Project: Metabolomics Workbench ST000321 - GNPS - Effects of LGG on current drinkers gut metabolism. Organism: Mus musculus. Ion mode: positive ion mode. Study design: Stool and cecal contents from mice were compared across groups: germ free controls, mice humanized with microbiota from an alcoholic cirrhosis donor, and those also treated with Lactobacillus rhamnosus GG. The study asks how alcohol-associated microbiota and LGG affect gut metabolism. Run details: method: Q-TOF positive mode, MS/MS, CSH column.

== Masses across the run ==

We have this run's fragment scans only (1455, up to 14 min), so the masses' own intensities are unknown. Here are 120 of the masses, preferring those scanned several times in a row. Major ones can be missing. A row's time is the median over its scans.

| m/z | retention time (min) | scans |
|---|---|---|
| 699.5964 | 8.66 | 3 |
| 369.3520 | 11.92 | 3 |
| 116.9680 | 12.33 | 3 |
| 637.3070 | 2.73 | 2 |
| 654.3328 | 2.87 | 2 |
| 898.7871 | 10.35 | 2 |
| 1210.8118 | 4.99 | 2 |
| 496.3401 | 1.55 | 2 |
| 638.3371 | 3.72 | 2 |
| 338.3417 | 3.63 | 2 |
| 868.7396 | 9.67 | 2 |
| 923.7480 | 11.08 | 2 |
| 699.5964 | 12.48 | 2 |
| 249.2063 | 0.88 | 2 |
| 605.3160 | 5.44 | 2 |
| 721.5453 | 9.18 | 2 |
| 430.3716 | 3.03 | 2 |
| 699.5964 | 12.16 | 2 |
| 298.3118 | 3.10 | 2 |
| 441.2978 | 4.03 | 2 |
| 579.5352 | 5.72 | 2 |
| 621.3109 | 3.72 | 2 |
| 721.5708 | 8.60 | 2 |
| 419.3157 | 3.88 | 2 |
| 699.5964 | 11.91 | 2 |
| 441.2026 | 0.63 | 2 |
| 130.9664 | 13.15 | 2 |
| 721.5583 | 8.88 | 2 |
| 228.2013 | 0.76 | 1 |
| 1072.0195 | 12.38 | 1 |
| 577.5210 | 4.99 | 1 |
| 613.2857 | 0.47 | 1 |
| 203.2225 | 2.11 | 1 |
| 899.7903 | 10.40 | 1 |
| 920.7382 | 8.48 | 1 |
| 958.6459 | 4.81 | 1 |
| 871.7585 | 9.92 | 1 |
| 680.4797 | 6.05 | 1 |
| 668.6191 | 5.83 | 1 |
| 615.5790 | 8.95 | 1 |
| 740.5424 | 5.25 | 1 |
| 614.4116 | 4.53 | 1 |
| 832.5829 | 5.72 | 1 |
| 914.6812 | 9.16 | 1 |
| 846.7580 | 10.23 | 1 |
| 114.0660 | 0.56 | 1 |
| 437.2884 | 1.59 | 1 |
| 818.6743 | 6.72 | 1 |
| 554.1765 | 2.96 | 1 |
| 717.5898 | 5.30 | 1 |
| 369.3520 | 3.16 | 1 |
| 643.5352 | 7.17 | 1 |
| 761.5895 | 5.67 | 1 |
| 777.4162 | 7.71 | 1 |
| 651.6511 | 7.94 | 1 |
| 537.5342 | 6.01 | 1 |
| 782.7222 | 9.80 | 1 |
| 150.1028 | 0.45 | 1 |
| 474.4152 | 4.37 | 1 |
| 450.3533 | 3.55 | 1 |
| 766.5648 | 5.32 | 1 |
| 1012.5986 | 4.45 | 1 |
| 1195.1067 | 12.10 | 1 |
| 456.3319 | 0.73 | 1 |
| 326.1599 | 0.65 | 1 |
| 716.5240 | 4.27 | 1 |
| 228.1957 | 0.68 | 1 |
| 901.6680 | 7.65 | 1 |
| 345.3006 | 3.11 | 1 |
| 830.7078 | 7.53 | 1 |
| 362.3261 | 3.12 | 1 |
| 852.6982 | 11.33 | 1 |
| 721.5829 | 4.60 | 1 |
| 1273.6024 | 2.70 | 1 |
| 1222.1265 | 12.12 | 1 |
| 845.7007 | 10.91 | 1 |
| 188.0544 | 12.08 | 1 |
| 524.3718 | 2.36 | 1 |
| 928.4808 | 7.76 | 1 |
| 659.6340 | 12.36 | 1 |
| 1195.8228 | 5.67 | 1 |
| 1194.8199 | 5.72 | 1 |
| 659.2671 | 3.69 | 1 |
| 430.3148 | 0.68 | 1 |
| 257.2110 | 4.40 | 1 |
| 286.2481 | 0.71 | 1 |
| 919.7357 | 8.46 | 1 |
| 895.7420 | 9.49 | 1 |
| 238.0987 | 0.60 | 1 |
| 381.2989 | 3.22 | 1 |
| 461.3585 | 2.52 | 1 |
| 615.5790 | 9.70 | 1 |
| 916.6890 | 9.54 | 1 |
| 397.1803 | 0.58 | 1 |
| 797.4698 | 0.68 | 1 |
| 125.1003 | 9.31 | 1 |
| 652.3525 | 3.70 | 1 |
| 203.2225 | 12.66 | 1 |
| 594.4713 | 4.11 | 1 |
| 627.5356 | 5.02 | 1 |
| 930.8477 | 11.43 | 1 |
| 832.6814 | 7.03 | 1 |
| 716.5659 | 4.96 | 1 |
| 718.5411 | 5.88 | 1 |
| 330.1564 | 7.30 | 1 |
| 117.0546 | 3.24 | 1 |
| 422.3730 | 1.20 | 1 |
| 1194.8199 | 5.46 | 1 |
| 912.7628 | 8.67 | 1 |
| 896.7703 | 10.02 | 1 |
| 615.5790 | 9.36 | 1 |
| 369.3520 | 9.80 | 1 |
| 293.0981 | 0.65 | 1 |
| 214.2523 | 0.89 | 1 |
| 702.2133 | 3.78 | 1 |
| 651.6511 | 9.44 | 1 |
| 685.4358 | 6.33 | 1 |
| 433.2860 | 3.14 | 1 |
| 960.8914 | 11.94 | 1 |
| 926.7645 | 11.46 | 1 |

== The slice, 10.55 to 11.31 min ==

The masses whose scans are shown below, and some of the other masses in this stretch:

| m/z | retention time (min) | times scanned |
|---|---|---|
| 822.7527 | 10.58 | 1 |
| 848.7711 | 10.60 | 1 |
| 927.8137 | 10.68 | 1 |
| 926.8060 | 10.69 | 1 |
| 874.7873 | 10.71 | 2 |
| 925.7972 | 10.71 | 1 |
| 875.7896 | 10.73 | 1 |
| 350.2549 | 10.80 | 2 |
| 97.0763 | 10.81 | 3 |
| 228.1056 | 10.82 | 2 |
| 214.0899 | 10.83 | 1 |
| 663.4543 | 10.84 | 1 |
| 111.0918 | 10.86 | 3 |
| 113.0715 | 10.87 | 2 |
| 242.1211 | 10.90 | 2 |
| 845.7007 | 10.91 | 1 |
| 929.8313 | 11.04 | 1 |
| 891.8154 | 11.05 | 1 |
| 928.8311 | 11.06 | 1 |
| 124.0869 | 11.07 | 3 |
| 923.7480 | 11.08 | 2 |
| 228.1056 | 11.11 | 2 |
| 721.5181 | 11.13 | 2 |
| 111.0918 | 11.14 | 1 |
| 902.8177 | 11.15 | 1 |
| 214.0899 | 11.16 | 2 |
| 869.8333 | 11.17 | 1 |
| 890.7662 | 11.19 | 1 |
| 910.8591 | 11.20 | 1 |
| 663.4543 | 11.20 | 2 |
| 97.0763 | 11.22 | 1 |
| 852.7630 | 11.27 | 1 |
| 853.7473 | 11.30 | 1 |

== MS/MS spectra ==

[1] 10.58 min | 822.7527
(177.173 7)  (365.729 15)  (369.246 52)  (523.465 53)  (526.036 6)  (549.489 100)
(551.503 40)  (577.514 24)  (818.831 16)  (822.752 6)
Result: Tentative composition C51H100NO6+. A better scan would help confirm this.

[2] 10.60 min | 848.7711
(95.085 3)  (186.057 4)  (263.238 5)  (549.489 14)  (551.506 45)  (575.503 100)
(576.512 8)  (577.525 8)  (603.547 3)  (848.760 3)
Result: Ion formula C53H102NO6+; adduct and structure open. A better scan would help confirm this.

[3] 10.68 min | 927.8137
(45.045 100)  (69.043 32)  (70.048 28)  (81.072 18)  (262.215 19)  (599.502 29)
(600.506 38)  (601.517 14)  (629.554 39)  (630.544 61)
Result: Tentative composition C58H107N2O6+. Another ion of the same compound would help confirm this.
Assigned peaks: 262.215: C17H28NO+; 599.502: C39H67O4+; 601.517: C39H69O4+; 630.544: C40H72NO4+

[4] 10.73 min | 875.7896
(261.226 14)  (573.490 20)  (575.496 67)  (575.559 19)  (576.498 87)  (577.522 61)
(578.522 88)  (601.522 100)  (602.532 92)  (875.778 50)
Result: Ion formula C55H104NO6+; adduct and structure open. What was isolated is the M+1 isotope of that ion.

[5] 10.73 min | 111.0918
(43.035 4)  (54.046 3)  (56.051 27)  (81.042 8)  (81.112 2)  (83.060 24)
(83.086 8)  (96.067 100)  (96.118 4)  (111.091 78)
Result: Ion formula C6H11N2+; adduct and structure open.

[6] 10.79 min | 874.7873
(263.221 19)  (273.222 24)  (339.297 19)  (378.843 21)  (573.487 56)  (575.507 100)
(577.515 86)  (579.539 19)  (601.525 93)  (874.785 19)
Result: Ion formula C55H104NO6+; adduct and structure open.

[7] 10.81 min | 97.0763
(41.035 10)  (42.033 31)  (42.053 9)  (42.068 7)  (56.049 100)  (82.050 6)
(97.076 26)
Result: Ion formula C5H9N2+; adduct and structure open. A better scan would help confirm this.
Assigned peaks: 56.049: C3H6N+ loss of C2H3N; 97.076: C5H9N2+ precursor

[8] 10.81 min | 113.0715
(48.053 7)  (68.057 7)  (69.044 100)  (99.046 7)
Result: Tentative composition C5H9N2O+.
Assigned peaks: 69.044: C3H5N2+ loss of C2H4O
Candidates for C5H8N2O [M+H]+, with the chance of each: 0.47 OCCn1ccnc1; 0.53 something else

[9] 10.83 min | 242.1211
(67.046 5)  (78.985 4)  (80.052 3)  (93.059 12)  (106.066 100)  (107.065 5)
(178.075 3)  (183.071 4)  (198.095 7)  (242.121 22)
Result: Ion formula C12H20NO2S+; adduct and structure open. A better scan would help confirm this.

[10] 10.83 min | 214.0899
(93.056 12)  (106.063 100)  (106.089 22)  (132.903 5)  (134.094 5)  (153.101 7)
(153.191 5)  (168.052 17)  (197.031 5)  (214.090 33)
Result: Tentative composition C10H16NO2S+. A better scan would help confirm this. Much of the strong signal is not assigned to this ion.

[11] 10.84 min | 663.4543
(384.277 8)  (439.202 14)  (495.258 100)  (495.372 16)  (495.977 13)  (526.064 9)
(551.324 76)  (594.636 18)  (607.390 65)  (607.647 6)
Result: Ion formula C42H64O4P+; adduct and structure open. A better scan would help confirm this.

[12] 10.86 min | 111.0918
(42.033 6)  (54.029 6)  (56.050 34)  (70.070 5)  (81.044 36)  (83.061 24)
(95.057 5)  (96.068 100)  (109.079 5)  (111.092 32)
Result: Ion formula C6H11N2+; adduct and structure open. Likely class: Azoles.
Assigned peaks: 42.033: C2H4N+ loss of C4H7N; 56.050: C3H6N+ loss of C3H5N; 81.044: C4H5N2+ loss of C2H6; 83.061: C4H7N2+ loss of C2H4; 111.092: C6H11N2+ precursor

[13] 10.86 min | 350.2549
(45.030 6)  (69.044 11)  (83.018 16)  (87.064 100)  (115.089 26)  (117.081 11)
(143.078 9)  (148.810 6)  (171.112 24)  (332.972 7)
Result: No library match. No confident formula. Fragments with one fitting formula: 171.112 C8H15N2O2+, 69.044 C3H5N2+.

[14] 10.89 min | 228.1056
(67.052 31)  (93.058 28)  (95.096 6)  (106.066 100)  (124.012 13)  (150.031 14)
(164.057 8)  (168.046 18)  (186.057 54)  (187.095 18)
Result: Tentative composition C11H18NO2S+. The call may need more than this one scan.

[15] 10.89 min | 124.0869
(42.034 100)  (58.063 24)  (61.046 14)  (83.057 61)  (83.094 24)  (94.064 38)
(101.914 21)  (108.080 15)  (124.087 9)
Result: Ion formula C6H10N3+; adduct and structure open. A better scan would help confirm this. Much of the strong signal is not assigned to this ion.

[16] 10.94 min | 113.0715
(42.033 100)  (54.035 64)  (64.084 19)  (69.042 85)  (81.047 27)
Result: Tentative composition C5H9N2O+. A better scan would help confirm this.

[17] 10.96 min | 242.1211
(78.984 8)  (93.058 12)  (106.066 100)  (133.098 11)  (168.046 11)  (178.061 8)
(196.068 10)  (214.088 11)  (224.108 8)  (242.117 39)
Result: Ion formula C12H20NO2S+; adduct and structure open. A better scan would help confirm this.

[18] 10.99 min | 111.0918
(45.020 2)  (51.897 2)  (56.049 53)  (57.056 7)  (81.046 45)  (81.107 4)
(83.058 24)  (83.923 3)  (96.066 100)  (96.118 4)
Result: Ion formula C6H11N2+; adduct and structure open. Much of the strong signal is not assigned to this ion.

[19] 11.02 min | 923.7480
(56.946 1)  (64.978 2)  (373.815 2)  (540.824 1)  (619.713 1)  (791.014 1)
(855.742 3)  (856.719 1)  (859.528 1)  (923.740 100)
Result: Tentative composition C57H104KO6+. Another ion of the same compound would help confirm this.

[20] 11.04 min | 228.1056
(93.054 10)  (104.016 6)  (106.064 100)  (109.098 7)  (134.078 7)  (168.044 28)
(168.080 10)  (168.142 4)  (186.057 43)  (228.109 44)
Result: Tentative composition C11H18NO2S+. The call may need more than this one scan.
Assigned peaks: 104.016: C3H6NOS+ loss of C8H12O; 106.064: C7H8N+ loss of C4H10O2S; 186.057: C8H12NO2S+ loss of C3H6

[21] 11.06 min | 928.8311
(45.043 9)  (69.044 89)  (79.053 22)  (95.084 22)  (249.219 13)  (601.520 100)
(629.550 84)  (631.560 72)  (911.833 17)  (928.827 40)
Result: Ion formula C59H110NO6+; adduct and structure open. A better scan would help confirm this.

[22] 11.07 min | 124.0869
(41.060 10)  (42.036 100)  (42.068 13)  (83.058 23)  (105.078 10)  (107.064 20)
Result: Tentative composition C6H10N3+. A better scan would help confirm this. Much of the strong signal is not assigned to this ion.

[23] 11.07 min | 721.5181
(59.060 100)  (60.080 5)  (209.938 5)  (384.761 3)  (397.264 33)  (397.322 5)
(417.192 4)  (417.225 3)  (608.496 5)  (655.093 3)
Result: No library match. No confident formula. Fragments with one fitting formula: 60.080 C3H10N+, 59.060 C2H7N2+.

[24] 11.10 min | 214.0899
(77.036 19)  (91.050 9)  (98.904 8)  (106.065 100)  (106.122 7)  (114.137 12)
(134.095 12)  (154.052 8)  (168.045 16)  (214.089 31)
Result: Tentative composition C10H16NO2S+.
Assigned peaks: 106.065: C7H8N+ loss of C3H8O2S; 214.089: C10H16NO2S+ precursor

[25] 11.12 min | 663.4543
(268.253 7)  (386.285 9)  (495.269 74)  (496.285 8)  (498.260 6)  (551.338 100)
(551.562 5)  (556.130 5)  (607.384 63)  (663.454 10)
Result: Ion formula C42H64O4P+; adduct and structure open. A better scan would help confirm this. Much of the strong signal is not assigned to this ion.

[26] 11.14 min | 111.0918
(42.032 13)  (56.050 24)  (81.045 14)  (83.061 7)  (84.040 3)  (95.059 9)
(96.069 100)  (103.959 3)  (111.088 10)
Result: Ion formula C6H11N2+; adduct and structure open.

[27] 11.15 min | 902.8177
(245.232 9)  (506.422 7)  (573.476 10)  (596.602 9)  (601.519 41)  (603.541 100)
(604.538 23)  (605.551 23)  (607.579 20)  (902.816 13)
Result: Ion formula C57H108NO6+; adduct and structure open.

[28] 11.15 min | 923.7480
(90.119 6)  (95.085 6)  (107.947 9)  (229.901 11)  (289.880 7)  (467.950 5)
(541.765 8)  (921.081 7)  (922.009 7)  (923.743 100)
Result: Ion formula C57H104KO6+; adduct and structure open. Another ion of the same compound would help confirm this.

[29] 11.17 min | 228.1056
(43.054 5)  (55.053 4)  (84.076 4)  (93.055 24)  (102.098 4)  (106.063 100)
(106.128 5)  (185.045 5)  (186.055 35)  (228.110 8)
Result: Ion formula C11H18NO2S+; adduct and structure open. A better scan would help confirm this. Much of the strong signal is not assigned to this ion.

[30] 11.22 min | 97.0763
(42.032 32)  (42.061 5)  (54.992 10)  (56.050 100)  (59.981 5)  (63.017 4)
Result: Tentative composition C5H9N2+.
Assigned peaks: 56.050: C3H6N+ loss of C2H3N

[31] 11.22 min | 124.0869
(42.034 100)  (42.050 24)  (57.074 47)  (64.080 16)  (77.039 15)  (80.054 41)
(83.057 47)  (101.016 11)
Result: Tentative composition C6H10N3+. Much of the strong signal is not assigned to this ion.

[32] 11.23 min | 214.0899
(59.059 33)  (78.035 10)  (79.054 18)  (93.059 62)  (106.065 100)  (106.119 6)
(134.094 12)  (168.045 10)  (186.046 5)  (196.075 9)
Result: Tentative composition C10H16NO2S+. A better scan would help confirm this.
Assigned peaks: 79.054: C6H7+ loss of C4H9NO2S; 106.065: C7H8N+ loss of C3H8O2S

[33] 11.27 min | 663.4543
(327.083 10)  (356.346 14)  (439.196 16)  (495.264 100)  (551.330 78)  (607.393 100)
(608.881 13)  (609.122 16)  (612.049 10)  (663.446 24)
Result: Tentative composition C42H64O4P+. A better scan would help confirm this.

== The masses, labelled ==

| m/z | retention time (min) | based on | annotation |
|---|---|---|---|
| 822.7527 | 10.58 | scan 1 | tentatively C51H100NO6+ |
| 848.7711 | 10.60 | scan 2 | probably C53H102NO6+ |
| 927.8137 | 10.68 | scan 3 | tentatively C58H107N2O6+ |
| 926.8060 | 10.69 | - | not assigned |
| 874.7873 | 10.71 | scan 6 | probably C55H104NO6+ |
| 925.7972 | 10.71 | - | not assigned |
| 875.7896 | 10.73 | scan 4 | perhaps an isotope peak of C55H104NO6+ |
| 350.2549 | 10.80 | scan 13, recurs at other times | not assigned (perhaps background, or a peak's tail) |
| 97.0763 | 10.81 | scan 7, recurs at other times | probably C5H9N2+ (perhaps background, or a peak's tail) |
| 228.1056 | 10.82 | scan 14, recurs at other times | tentatively C11H18NO2S+ (perhaps background, or a peak's tail) |
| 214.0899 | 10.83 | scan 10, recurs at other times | tentatively C10H16NO2S+ (the spectrum may be mixed) (perhaps background, or a peak's tail) |
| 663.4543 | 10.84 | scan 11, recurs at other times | probably C42H64O4P+ (perhaps background, or a peak's tail) |
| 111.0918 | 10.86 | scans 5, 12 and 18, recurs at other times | probably C6H11N2+ (perhaps background, or a peak's tail) |
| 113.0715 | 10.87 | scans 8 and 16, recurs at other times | tentatively C5H9N2O+ (perhaps background, or a peak's tail) |
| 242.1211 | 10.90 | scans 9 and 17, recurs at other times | probably C12H20NO2S+ (perhaps background, or a peak's tail) |
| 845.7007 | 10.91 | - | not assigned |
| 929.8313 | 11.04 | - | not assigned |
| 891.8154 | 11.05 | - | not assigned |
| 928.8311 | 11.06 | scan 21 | probably C59H110NO6+ |
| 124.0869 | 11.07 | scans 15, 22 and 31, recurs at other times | probably C6H10N3+ (the spectrum may be mixed) (perhaps background, or a peak's tail) |
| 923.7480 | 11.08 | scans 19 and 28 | tentatively C57H104KO6+ |
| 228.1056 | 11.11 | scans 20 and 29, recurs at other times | tentatively C11H18NO2S+ (perhaps background, or a peak's tail) |
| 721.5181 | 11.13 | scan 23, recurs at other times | not assigned (perhaps background, or a peak's tail) |
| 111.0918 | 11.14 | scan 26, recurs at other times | probably C6H11N2+ (perhaps background, or a peak's tail) |
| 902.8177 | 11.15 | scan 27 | probably C57H108NO6+ |
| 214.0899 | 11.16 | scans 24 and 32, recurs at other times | tentatively C10H16NO2S+ (perhaps background, or a peak's tail) |
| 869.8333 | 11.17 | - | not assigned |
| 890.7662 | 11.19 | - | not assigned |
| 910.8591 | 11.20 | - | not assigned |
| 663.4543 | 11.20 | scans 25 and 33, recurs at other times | probably C42H64O4P+ (the spectrum may be mixed) (perhaps background, or a peak's tail) |
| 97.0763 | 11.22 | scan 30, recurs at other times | tentatively C5H9N2+ (perhaps background, or a peak's tail) |
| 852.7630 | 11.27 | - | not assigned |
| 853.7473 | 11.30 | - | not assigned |